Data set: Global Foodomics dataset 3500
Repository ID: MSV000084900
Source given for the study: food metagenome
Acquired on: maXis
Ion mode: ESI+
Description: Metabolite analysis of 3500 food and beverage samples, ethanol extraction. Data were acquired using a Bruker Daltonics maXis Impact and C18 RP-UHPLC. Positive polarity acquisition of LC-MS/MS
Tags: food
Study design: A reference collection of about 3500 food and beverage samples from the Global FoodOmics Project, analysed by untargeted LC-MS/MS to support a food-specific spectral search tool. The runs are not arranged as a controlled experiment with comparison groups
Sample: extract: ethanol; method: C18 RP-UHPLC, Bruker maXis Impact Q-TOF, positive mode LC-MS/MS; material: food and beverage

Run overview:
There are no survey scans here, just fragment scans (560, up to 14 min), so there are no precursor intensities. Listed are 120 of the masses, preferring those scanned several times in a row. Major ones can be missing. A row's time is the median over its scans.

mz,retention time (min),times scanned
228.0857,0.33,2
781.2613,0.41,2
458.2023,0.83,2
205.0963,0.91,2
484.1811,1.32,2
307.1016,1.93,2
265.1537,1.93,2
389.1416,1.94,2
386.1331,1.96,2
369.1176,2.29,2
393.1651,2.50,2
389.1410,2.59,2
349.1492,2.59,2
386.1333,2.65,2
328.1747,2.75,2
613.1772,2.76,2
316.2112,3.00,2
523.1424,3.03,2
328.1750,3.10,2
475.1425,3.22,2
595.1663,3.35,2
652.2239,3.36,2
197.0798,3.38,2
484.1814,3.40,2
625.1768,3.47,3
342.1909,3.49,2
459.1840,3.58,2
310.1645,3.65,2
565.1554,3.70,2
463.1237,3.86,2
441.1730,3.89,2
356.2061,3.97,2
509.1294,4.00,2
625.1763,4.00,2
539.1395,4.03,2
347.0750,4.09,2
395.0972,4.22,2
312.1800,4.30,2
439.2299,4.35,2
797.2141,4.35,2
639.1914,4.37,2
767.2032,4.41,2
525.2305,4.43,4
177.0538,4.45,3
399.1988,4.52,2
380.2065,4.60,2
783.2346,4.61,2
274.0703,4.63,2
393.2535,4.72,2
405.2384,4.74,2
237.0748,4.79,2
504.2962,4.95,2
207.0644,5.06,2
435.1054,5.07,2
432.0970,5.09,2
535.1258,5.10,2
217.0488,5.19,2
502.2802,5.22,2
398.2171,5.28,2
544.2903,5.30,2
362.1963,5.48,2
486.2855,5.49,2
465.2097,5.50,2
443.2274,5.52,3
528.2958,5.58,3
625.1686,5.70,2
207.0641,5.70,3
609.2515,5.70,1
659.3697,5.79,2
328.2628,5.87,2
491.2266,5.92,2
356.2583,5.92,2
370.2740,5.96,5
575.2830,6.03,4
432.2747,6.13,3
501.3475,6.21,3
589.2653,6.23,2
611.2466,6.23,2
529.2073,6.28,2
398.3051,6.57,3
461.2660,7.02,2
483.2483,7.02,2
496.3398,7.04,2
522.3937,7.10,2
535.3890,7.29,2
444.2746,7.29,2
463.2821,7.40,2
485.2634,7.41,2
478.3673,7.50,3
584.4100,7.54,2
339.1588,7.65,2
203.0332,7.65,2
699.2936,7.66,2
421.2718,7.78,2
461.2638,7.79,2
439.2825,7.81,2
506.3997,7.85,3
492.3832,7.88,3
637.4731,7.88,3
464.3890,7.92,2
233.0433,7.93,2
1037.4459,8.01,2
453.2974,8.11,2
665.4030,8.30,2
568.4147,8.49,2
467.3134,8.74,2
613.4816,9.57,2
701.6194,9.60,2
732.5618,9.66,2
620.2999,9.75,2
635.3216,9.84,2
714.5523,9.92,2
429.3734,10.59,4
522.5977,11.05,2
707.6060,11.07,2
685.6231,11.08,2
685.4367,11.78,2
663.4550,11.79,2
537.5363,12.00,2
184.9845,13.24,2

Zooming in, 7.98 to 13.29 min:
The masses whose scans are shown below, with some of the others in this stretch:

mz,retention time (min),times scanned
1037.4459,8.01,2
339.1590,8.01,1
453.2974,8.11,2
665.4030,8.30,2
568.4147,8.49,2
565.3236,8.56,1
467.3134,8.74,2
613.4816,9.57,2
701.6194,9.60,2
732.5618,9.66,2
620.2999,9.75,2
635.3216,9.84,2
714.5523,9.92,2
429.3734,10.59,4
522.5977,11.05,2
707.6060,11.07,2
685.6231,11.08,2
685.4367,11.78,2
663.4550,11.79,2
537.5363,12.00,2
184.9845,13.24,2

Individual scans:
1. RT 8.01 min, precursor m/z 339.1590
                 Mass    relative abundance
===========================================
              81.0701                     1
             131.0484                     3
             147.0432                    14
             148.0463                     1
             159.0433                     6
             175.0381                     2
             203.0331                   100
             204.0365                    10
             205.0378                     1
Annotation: [M+H]+ of C21H22O4, probably Bergamottin, CC(C)=CCCC(C)=CCOc1c2ccoc2cc2oc(=O)ccc12. (p = 0.72).
Possible structures for C21H22O4 [M+H]+ (probability):
Bergamottin, CC(C)=CCCC(C)=CCOc1c2ccoc2cc2oc(=O)ccc12, p=0.72
something else, p=0.28

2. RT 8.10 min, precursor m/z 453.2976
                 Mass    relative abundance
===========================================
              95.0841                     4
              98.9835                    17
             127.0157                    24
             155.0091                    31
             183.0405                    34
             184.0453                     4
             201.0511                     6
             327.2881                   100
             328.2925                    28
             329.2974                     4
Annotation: Likely formula C22H45O7P ([M+H]+, ion C22H46O7P+). (p = 0.89). Likely class: Glycerophospholipids.
Possible structures for C22H45O7P [M+H]+ (probability):
CCCCCCCCCCCCCCCCC(=O)OCC(O)COP(=O)(O)OCC (in silico), p=0.17
something else, p=0.83

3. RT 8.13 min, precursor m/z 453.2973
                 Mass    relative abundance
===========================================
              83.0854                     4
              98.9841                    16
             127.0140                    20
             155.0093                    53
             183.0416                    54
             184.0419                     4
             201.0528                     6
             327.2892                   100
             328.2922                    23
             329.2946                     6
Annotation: Likely formula C22H45O7P ([M+H]+, ion C22H46O7P+). (p = 0.89). Likely class: Glycerophospholipids.
Possible structures for C22H45O7P [M+H]+ (probability):
CCCCCCCCCCCCCCCCC(=O)OCC(O)COP(=O)(O)OCC (in silico), p=0.17
something else, p=0.83

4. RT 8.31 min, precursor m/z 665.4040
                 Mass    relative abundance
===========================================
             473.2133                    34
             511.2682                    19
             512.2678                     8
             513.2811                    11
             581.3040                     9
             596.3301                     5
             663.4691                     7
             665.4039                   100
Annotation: Ion formula probably C33H61O13+. This ion alone may not settle the call.

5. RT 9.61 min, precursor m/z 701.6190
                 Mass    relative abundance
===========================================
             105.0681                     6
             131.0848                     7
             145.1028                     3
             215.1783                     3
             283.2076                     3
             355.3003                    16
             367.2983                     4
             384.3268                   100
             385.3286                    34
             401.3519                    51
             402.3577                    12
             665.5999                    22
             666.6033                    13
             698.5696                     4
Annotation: Precursor loses 2 H2O to 665.5999. Ion formula probably C44H81N2O4+. (p = 0.67). Likely class: Fatty Acyls.
Possible structures for C44H80N2O4 [M+H]+ (probability):
CCCCCCC(O)CCCCCCCCCCC(=O)NCc1cccc(CNC(=O)CCCCCCCCCCC(O)CCCCCC)c1, p=0.28
CCCCCCC(O)CCCCCCCCCCC(=O)NCc1ccc(CNC(=O)CCCCCCCCCCC(O)CCCCCC)cc1, p=0.17
CCCCCCCC(O)CCCCCCCCCC(=O)NCc1cccc(CNC(=O)CCCCCCCCCC(O)CCCCCCC)c1, p=0.03
something else, p=0.52

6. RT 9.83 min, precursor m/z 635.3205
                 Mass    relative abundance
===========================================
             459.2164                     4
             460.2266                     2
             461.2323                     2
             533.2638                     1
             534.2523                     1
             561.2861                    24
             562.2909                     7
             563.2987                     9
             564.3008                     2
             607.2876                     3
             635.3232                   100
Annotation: Precursor loses C2H4 to 607.2876. Tentative formulas, best first: C37H47O9+, score 0.29. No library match.

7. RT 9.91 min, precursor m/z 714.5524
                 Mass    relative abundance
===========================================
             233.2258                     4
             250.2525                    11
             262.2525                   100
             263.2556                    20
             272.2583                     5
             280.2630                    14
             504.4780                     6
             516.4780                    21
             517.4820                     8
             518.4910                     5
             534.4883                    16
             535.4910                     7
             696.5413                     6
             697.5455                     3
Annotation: Precursor loses C6H12O6 to 534.4883. Tentatively the lipid HexCer 34:2;O3 (C40H75NO9, [M+H]+). (p = 0.53)

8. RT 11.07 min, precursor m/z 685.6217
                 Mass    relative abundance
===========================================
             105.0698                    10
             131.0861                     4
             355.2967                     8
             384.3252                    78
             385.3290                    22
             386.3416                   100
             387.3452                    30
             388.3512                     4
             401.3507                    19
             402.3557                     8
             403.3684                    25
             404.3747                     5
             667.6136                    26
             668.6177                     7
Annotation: Precursor loses H2O to 667.6136. Ion formula probably C44H81N2O3+. (p = 0.59).
Possible structures for C44H80N2O3 [M+H]+ (probability):
CCCCCCCCCCCCCCCCCC(=O)NCc1cccc(CNC(=O)CCCCCCCCCCC(O)CCCCCC)c1, p=0.26
something else, p=0.74

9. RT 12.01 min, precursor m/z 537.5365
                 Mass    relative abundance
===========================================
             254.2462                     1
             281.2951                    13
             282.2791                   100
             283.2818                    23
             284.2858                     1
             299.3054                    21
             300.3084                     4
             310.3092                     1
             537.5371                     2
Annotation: Tentatively N-[2-(hexadecanoylamino)ethyl]hexadecanamide, CCCCCCCCCCCCCCCC(=O)NCCNC(=O)CCCCCCCCCCCCCCC or a related isomer (C34H68N2O2, [M+H]+). (p = 0.68) Likely class: Fatty Acyls.

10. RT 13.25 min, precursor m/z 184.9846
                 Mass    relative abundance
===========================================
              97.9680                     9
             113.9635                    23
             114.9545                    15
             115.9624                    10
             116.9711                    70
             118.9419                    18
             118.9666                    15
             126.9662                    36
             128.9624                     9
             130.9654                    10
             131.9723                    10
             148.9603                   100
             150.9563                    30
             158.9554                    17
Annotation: Reads as inorganic or metal-containing ion. (p = 0.80)

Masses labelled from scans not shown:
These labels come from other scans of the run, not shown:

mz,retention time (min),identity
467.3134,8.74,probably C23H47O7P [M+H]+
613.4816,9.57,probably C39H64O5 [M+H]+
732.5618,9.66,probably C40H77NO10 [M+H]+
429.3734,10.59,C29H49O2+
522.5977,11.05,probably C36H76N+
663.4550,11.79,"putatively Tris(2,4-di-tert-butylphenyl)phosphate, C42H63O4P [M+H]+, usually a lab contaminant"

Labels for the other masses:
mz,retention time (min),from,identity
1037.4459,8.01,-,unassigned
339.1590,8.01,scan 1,"likely Bergamottin, C21H22O4 [M+H]+"
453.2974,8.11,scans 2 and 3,probably C22H45O7P [M+H]+
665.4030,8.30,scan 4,tentatively C33H61O13+
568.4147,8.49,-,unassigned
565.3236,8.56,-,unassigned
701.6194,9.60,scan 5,tentatively C44H81N2O4+
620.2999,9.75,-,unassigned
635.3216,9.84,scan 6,unassigned
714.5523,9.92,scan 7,"tentatively HexCer 34:2;O3, C40H75NO9 [M+H]+"
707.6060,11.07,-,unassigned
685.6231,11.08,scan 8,tentatively C44H81N2O3+
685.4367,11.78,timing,"probably [M+Na]+ of the molecule that gives 663.4550 (putatively Tris(2,4-di-tert-butylphenyl)phosphate), usually a lab contaminant"
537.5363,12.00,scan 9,"tentatively N-[2-(hexadecanoylamino)ethyl]hexadecanamide or an isomer, C34H68N2O2 [M+H]+, usually a lab contaminant"
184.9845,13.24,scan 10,probably an inorganic or metal-containing ion

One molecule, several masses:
- At 11.79 min, 2 masses probably come from one molecule, putatively Tris(2,4-di-tert-butylphenyl)phosphate (C42H63O4P), usually a lab contaminant: 663.4550 [M+H]+ and 685.4367 [M+Na]+.